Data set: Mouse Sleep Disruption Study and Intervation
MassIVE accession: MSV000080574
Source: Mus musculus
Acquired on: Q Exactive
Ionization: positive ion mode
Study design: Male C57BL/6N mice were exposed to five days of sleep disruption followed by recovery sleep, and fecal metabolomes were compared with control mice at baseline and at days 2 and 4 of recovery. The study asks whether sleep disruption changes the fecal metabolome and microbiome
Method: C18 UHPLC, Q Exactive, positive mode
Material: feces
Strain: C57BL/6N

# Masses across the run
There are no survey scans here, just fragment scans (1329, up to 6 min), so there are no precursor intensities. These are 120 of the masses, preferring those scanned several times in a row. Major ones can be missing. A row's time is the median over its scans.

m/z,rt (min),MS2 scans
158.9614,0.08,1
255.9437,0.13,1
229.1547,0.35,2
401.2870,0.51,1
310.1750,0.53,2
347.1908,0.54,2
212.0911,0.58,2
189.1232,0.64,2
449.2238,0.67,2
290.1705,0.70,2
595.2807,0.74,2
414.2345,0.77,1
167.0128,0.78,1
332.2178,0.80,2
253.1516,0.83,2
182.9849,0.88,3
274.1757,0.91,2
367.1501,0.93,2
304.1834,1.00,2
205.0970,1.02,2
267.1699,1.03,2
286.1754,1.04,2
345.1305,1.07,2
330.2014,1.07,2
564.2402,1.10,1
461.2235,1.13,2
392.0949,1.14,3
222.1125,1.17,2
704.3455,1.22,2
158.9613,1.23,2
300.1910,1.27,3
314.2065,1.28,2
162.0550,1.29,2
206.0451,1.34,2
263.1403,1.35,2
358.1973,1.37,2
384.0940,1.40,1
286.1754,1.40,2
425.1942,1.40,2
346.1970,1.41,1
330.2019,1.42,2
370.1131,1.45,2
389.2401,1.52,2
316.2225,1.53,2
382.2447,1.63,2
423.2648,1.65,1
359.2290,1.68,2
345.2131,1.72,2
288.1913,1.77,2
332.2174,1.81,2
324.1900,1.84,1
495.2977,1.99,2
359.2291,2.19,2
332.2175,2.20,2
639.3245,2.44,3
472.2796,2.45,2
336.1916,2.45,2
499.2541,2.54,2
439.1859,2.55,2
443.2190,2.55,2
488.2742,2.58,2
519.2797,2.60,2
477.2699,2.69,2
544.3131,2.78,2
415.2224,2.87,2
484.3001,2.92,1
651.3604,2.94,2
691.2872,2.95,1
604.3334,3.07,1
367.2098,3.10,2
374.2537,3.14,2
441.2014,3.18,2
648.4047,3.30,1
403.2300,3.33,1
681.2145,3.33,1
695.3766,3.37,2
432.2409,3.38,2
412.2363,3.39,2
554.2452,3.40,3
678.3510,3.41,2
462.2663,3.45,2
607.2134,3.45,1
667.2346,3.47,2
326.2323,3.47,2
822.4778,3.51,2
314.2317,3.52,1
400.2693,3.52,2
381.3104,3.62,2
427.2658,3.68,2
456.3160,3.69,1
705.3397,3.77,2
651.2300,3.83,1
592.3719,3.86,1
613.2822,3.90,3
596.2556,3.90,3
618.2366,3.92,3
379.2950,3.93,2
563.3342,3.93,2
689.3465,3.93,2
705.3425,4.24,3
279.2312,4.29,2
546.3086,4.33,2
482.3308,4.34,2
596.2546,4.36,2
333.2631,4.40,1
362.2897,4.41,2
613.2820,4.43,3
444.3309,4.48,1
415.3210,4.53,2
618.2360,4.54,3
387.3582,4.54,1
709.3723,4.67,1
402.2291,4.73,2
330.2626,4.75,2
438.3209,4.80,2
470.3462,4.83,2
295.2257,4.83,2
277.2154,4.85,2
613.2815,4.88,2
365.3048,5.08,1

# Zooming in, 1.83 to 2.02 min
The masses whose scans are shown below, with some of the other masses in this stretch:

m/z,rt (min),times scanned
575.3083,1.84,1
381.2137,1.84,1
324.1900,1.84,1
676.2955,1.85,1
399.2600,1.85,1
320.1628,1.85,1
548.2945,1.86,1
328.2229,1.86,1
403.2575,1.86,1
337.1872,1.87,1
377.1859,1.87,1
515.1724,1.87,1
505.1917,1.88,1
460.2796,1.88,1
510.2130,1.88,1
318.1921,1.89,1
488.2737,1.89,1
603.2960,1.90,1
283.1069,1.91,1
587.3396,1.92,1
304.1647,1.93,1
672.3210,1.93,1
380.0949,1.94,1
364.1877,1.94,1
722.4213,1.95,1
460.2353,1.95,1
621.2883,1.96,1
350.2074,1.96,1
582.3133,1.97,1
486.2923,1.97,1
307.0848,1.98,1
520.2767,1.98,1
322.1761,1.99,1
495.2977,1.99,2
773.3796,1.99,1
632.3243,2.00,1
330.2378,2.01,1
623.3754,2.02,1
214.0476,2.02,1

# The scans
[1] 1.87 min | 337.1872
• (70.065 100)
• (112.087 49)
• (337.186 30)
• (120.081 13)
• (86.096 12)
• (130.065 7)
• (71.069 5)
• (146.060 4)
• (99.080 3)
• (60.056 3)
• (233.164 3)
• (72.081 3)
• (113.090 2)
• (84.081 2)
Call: Fragments with one fitting formula: 130.065 C9H8N+, 120.081 C8H10N+, 86.096 C5H12N+, 70.065 C4H8N+. Ranked ion formulas (unconfirmed): C16H25N4O4+ 0.11. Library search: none.

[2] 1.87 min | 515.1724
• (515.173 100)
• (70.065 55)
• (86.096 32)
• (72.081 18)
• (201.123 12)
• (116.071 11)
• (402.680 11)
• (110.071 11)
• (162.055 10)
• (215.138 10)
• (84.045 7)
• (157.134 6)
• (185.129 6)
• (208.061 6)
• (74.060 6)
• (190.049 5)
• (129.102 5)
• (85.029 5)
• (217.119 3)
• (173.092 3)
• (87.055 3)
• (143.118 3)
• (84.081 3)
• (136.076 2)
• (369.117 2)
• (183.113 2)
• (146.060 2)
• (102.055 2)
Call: Fragments with one fitting formula: 116.071 C5H10NO2+, 87.055 C3H7N2O+, 86.096 C5H12N+, 85.029 C4H5O2+, 84.045 C4H6NO+, 74.060 C3H8NO+, 72.081 C4H10N+, 70.065 C4H8N+. Ranked ion formulas (unconfirmed): C18H31N2O15+ 0.10. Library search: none.

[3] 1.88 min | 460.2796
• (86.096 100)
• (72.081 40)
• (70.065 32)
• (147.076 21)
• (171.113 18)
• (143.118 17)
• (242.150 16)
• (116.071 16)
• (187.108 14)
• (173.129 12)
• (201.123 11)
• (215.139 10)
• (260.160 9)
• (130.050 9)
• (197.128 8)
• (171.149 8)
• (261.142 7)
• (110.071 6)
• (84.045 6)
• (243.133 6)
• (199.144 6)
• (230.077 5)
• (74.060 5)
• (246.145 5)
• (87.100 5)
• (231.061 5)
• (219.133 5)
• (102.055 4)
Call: Fragments with one fitting formula: 130.050 C5H8NO3+, 116.071 C5H10NO2+, 86.096 C5H12N+, 84.045 C4H6NO+, 74.060 C3H8NO+, 72.081 C4H10N+, 70.065 C4H8N+. Ranked ion formulas (unconfirmed): C25H38N3O5+ 0.20. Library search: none.

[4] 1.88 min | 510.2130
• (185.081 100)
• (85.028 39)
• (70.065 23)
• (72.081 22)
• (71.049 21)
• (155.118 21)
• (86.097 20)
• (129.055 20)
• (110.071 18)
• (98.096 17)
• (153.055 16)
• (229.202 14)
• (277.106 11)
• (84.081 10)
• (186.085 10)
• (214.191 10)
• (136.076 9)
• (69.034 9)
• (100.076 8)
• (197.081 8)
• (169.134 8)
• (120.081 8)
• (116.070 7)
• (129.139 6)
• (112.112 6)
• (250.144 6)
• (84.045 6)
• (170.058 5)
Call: Fragments with one fitting formula: 129.139 C7H17N2+, 120.081 C8H10N+, 116.070 C5H10NO2+, 112.112 C7H14N+, 98.096 C6H12N+, 86.097 C5H12N+, 85.028 C4H5O2+, 84.081 C5H10N+, 84.045 C4H6NO+, 72.081 C4H10N+, 70.065 C4H8N+. No formula scored well. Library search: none.

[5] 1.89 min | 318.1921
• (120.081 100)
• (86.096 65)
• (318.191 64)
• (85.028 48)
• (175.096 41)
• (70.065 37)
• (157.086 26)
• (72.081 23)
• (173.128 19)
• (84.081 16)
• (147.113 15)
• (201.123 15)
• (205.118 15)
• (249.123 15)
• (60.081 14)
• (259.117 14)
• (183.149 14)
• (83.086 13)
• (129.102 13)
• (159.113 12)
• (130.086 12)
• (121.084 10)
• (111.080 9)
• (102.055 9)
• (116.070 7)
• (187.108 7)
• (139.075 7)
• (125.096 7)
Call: A weak lead: CAR 8:1;O2, C15H27NO6, [M+H]+. This scan alone may not settle the call. Confidence 0.54.
Assigned peaks: 318.191: C15H28NO6+ (precursor); 259.117: C12H19O6+ (loss of C3H9N); 175.096: C8H15O4+ (loss of C7H13NO2); 157.086: C8H13O3+ (loss of C7H15NO3); 139.075: C8H11O2+ (loss of C7H17NO4); 130.086: C6H12NO2+ (loss of C9H16O4); 125.096: C8H13O+ (loss of C7H15NO5); 120.081: C8H10N+; 116.070: C5H10NO2+; 111.080: C7H11O+; 102.055: C4H8NO2+; 86.096: C5H12N+; 85.028: C4H5O2+; 84.081: C5H10N+; 83.086: C6H11+; 72.081: C4H10N+; 70.065: C4H8N+; 60.081: C3H10N+

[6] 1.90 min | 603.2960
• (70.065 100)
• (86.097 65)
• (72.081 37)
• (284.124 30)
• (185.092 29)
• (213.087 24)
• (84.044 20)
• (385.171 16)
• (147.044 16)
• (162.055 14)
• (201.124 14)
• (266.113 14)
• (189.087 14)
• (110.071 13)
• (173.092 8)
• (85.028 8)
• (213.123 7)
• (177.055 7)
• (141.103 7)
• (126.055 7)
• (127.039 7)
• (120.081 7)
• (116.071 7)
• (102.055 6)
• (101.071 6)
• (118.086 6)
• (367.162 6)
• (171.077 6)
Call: Best ion formula, uncertain: C25H43N6O11+. This scan alone may not settle the call. Confidence 0.69.
Assigned peaks: 284.124: C12H18N3O5+; 266.113: C12H16N3O4+; 213.123: C10H17N2O3+; 201.124: C9H17N2O3+; 189.087: C7H13N2O4+; 185.092: C8H13N2O3+; 177.055: C10H9O3+; 173.092: C7H13N2O3+; 171.077: C7H11N2O3+; 162.055: C9H8NO2+; 147.044: C9H7O2+; 141.103: C7H13N2O+; 127.039: C6H7O3+; 126.055: C6H8NO2+; 120.081: C8H10N+; 118.086: C5H12NO2+; 116.071: C5H10NO2+; 110.071: C5H8N3+; 102.055: C4H8NO2+; 101.071: C4H9N2O+; 86.097: C5H12N+; 85.028: C4H5O2+; 84.044: C4H6NO+; 72.081: C4H10N+; 70.065: C4H8N+

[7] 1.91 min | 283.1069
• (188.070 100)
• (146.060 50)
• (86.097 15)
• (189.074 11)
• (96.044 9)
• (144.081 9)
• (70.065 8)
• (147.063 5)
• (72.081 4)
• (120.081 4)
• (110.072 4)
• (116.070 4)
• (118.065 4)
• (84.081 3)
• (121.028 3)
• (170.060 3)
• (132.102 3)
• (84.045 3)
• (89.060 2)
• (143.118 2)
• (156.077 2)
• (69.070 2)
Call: The ion is C16H15N2O3+. This scan alone may not settle the call. Confidence 0.91.
Candidates for C16H15N2O3 [M]+, with the chance of each: O=C(O)C(Cc1c[nH]c2ccccc12)[n+]1cccc(O)c1 (in silico) 0.18; other 0.82
Assigned peaks: 188.070: C11H10NO2+ (loss of C5H5NO); 146.060: C9H8NO+ (loss of C7H7NO2); 144.081: C10H10N+ (loss of C6H5NO3); 120.081: C8H10N+ (loss of C8H5NO3); 96.044: C5H6NO+ (loss of C11H9NO2); 70.065: C4H8N+

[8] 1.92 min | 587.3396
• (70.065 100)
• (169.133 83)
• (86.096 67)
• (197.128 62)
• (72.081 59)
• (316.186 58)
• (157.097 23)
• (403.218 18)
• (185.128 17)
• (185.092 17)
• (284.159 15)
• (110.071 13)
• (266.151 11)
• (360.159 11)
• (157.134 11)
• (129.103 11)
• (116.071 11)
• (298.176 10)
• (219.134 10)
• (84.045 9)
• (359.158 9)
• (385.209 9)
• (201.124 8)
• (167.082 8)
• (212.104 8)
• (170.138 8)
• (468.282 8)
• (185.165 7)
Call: C26H47N6O9+; most likely C26H46N6O9 as [M+H]+. No structure assigned. Confidence 0.90. Class: Polypeptides.
Assigned peaks: 468.282: C22H38N5O6+ (loss of C4H9NO3); 403.218: C17H31N4O7+ (loss of C9H16N2O2); 385.209: C17H29N4O6+; 316.186: C14H26N3O5+; 298.176: C14H24N3O4+; 266.151: C13H20N3O3+; 201.124: C9H17N2O3+; 197.128: C10H17N2O2+; 185.165: C10H21N2O+; 185.128: C9H17N2O2+; 185.092: C8H13N2O3+; 169.133: C9H17N2O+; 167.082: C8H11N2O2+; 157.134: C8H17N2O+; 157.097: C7H13N2O2+; 129.103: C6H13N2O+; 116.071: C5H10NO2+; 110.071: C5H8N3+; 86.096: C5H12N+; 84.045: C4H6NO+; 72.081: C4H10N+; 70.065: C4H8N+

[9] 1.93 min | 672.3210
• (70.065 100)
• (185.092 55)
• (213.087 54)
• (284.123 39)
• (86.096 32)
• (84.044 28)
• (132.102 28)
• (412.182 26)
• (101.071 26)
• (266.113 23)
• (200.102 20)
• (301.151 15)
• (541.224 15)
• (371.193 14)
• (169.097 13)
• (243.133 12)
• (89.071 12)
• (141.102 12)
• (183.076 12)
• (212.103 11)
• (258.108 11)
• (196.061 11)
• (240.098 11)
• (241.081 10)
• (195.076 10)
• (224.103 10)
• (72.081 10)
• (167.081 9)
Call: Fragments with one fitting formula: 101.071 C4H9N2O+, 89.071 C3H9N2O+, 86.096 C5H12N+, 84.044 C4H6NO+, 72.081 C4H10N+, 70.065 C4H8N+. No formula scored well. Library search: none.

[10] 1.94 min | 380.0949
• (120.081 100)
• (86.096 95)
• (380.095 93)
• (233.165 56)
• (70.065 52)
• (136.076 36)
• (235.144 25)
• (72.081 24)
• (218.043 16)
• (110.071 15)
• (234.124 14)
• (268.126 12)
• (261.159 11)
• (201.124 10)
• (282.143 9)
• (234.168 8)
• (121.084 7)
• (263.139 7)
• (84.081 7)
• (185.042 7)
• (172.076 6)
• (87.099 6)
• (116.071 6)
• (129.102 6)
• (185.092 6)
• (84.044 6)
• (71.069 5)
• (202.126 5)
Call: Mass differences fit C6H10O5 to 218.043. Fragments with one fitting formula: 120.081 C8H10N+, 116.071 C5H10NO2+, 86.096 C5H12N+, 84.081 C5H10N+, 84.044 C4H6NO+, 72.081 C4H10N+, 70.065 C4H8N+. No formula scored well. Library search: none.

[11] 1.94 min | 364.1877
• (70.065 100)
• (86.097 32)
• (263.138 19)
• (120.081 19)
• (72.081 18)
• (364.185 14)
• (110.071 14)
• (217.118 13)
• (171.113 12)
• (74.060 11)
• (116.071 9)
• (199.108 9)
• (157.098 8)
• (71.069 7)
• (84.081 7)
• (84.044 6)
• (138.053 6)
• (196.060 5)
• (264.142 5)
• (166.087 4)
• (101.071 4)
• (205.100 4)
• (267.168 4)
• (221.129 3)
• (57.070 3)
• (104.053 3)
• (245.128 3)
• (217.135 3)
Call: [M+H]+ of C18H25N3O5; probably Thr-Pro-Phe, CC(O)C(N)C(=O)N1CCCC1C(=O)NC(Cc1ccccc1)C(=O)O or a near isomer. Confidence 0.72. Class: Polypeptides.
Assigned peaks: 364.185: C18H26N3O5+ (precursor); 263.138: C14H19N2O3+ (loss of C4H7NO2); 217.118: C9H17N2O4+ (loss of C9H9NO); 199.108: C9H15N2O3+ (loss of C9H11NO2); 196.060: C9H10NO4+ (loss of C9H16N2O); 171.113: C8H15N2O2+ (loss of C10H11NO3); 166.087: C9H12NO2+ (loss of C9H14N2O3); 157.098: C7H13N2O2+; 120.081: C8H10N+; 116.071: C5H10NO2+; 110.071: C5H8N3+; 86.097: C5H12N+; 84.081: C5H10N+; 84.044: C4H6NO+; 74.060: C3H8NO+; 72.081: C4H10N+; 70.065: C4H8N+

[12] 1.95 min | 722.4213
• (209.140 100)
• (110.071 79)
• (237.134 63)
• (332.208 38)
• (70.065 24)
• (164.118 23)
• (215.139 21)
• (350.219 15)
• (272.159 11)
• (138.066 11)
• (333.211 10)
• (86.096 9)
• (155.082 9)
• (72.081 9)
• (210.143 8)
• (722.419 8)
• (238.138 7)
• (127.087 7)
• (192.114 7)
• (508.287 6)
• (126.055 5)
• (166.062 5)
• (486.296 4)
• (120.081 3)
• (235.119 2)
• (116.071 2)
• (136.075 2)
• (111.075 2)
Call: Best ion formula, uncertain: C33H56N9O9+. Confidence 0.70.
Assigned peaks: 722.419: C33H56N9O9+ (precursor); 215.139: C10H19N2O3+; 192.114: C10H14N3O+; 166.062: C7H8N3O2+; 164.118: C9H14N3+; 155.082: C7H11N2O2+; 138.066: C6H8N3O+; 127.087: C6H11N2O+; 126.055: C6H8NO2+; 110.071: C5H8N3+; 86.096: C5H12N+; 72.081: C4H10N+; 70.065: C4H8N+

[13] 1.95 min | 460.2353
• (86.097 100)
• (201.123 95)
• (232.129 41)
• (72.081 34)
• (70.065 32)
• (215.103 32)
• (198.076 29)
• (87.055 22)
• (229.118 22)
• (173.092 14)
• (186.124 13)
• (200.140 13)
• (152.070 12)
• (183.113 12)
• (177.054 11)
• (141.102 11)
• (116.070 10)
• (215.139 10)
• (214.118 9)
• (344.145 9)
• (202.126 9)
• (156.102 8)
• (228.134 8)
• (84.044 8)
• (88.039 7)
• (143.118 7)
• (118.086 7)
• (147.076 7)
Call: Fragments with one fitting formula: 147.076 C5H11N2O3+, 118.086 C5H12NO2+, 116.070 C5H10NO2+, 88.039 C3H6NO2+, 87.055 C3H7N2O+, 86.097 C5H12N+, 84.044 C4H6NO+, 72.081 C4H10N+, 70.065 C4H8N+. No formula scored well. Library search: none.

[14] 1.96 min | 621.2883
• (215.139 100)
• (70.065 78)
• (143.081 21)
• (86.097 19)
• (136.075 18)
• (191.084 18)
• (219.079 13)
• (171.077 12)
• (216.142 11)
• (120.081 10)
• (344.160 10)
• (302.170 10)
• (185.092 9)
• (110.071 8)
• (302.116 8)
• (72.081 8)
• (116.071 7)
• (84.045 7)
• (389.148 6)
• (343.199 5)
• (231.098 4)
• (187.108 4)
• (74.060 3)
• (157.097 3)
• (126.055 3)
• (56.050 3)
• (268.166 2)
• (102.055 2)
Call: Best ion formula, uncertain: C26H42N6NaO10+. Another ion of the same compound would help confirm this. Confidence 0.53.
Assigned peaks: 191.084: C15H11+; 185.092: C8H13N2O3+; 171.077: C7H11N2O3+; 143.081: C6H11N2O2+; 136.075: C8H10NO+; 120.081: C8H10N+; 116.071: C5H10NO2+; 110.071: C5H8N3+; 86.097: C5H12N+; 84.045: C4H6NO+; 72.081: C4H10N+; 70.065: C4H8N+

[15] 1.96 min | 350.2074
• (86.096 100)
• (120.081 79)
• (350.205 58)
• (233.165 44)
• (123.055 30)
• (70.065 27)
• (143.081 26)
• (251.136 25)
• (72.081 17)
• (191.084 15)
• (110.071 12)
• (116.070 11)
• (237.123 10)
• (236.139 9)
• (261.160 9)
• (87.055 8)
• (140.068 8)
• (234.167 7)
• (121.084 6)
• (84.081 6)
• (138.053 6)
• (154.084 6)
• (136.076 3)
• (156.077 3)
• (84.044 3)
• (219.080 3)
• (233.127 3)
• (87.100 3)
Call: [M+H]+ of C18H27N3O4; a weak lead is Phe-Ile-Ala, CCC(C)C(NC(=O)C(N)Cc1ccccc1)C(=O)NC(C)C(=O)O or something close to it. Confidence 0.51. Class: Polypeptides.
Candidates for C18H27N3O4 [M+H]+, with the chance of each: Phe-Ile-Ala, CCC(C)C(NC(=O)C(N)Cc1ccccc1)C(=O)NC(C)C(=O)O 0.06; Leu-Phe-Ala, CC(C)CC(N)C(=O)NC(Cc1ccccc1)C(=O)NC(C)C(=O)O 0.06; Ile-Phe-Ala, CCC(C)C(N)C(=O)NC(Cc1ccccc1)C(=O)NC(C)C(=O)O 0.04; Phe-Ala-Ile, CCC(C)C(NC(=O)C(C)NC(=O)C(N)Cc1ccccc1)C(=O)O 0.03; other 0.81
Assigned peaks: 350.205: C18H28N3O4+ (precursor); 261.160: C15H21N2O2+ (loss of C3H7NO2); 237.123: C12H17N2O3+ (loss of C6H11NO); 236.139: C12H18N3O2+ (loss of C6H10O2); 233.165: C14H21N2O+ (loss of C4H7NO3); 191.084: C15H11+; 143.081: C6H11N2O2+; 123.055: C6H7N2O+; 120.081: C8H10N+; 116.070: C5H10NO2+; 110.071: C5H8N3+; 87.055: C3H7N2O+; 86.096: C5H12N+; 84.081: C5H10N+; 72.081: C4H10N+; 70.065: C4H8N+

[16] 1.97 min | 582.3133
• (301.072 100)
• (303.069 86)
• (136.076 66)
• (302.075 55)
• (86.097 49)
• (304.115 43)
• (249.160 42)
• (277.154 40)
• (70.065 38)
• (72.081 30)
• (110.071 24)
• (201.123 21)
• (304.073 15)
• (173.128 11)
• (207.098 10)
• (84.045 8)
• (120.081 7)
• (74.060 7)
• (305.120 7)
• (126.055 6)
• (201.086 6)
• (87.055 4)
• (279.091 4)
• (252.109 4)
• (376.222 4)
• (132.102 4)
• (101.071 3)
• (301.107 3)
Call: Fragments with one fitting formula: 120.081 C8H10N+, 86.097 C5H12N+, 84.045 C4H6NO+, 74.060 C3H8NO+, 72.081 C4H10N+, 70.065 C4H8N+. No formula scored well. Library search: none.

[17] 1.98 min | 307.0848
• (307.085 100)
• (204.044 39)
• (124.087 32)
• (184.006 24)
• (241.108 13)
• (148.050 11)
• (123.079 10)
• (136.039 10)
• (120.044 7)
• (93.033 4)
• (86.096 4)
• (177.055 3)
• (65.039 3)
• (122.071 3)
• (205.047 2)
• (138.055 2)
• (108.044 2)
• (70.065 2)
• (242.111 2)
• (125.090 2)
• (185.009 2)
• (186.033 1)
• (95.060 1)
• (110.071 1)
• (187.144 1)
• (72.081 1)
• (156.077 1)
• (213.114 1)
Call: Likely Cc1cc(C)nc(NS(=O)(=O)c2ccc(NC=O)cc2)n1 (C13H14N4O3S, [M+H]+). Confidence 0.73. Class: Benzene and substituted derivatives.
Candidates for C13H14N4O3S [M+H]+, with the chance of each: Cc1cc(C)nc(NS(=O)(=O)c2ccc(NC=O)cc2)n1 0.73; other 0.27
Assigned peaks: 307.085: C13H15N4O3S+ (precursor); 241.108: C13H13N4O+ (loss of H2O2S); 204.044: C6H10N3O3S+ (loss of C7H5N); 184.006: C7H6NO3S+ (piece *S(=O)(=O)c1ccc(NC=O)cc1); 177.055: C10H9O3+ (loss of C3H6N4S); 148.050: C7H6N3O+ (loss of C6H9NO2S); 138.055: C7H8NO2+ (loss of C6H7N3OS); 136.039: C7H6NO2+ (loss of C6H9N3OS); 124.087: C6H10N3+ (piece *Nc1nc(C)cc(C)n1); 123.079: C6H9N3+•; 122.071: C6H8N3+ (piece *Nc1nc(C)cc(C)n1); 120.044: C7H6NO+ (piece *c1ccc(NC=O)cc1); 108.044: C6H6NO+ (loss of C7H9N3O2S); 93.033: C6H5O+; 70.065: C4H8N+; 65.039: C5H5+

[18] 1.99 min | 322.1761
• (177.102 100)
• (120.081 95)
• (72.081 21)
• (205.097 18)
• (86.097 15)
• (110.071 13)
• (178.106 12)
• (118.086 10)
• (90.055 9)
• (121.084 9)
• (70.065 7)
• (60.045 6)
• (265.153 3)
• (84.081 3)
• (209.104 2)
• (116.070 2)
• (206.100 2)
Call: [M+H]+ of C16H23N3O4; probably Gly-Phe-Val, CC(C)C(NC(=O)C(Cc1ccccc1)NC(=O)CN)C(=O)O or a near isomer. Confidence 0.73. Class: Carboxylic acids and derivatives.
Assigned peaks: 205.097: C11H13N2O2+ (loss of C5H11NO2); 177.102: C10H13N2O+ (loss of C6H11NO3); 120.081: C8H10N+; 118.086: C5H12NO2+; 110.071: C5H8N3+; 90.055: C3H8NO2+; 86.097: C5H12N+; 72.081: C4H10N+; 70.065: C4H8N+; 60.045: C2H6NO+

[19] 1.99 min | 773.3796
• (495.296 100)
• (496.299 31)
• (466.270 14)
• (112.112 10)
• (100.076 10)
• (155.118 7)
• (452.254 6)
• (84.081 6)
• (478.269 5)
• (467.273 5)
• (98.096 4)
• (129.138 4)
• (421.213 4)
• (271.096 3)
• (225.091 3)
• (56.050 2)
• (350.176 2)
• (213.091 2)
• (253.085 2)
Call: Fragments with one fitting formula: 112.112 C7H14N+, 84.081 C5H10N+. No formula scored well. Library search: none.

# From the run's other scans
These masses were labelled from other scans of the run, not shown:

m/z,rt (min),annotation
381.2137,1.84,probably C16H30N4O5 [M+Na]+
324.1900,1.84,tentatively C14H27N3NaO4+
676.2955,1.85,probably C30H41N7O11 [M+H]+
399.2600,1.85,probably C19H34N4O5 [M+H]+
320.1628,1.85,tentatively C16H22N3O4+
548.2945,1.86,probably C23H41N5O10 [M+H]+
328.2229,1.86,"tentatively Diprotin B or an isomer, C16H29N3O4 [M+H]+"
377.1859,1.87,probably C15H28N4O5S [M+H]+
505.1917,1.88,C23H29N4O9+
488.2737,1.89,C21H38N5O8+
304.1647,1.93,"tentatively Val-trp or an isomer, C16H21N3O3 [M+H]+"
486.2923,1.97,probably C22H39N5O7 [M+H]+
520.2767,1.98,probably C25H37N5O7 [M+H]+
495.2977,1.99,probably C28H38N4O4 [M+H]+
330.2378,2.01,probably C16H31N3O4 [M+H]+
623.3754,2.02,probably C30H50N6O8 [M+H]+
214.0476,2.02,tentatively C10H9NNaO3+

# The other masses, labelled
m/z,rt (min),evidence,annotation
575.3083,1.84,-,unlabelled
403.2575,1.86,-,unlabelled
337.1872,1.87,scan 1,unlabelled
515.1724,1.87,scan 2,unlabelled
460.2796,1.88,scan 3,unlabelled
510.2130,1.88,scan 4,unlabelled
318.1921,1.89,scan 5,"tentatively CAR 8:1;O2, C15H27NO6 [M+H]+"
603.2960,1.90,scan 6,tentatively C25H43N6O11+
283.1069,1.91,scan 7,probably C16H15N2O3+
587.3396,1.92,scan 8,probably C26H46N6O9 [M+H]+
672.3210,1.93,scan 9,unlabelled
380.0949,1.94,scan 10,unlabelled
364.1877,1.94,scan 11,"likely Thr-Pro-Phe or an isomer, C18H25N3O5 [M+H]+"
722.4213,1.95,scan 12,tentatively C33H56N9O9+
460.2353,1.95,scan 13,unlabelled
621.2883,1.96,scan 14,tentatively C26H42N6NaO10+
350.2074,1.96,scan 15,"tentatively Phe-Ile-Ala or an isomer, C18H27N3O4 [M+H]+"
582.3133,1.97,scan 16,unlabelled
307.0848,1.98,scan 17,"likely Cc1cc(C)nc(NS(=O)(=O)c2ccc(NC=O)cc2)n1, C13H14N4O3S [M+H]+"
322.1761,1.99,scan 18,"likely Gly-Phe-Val or an isomer, C16H23N3O4 [M+H]+"
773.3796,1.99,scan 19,unlabelled
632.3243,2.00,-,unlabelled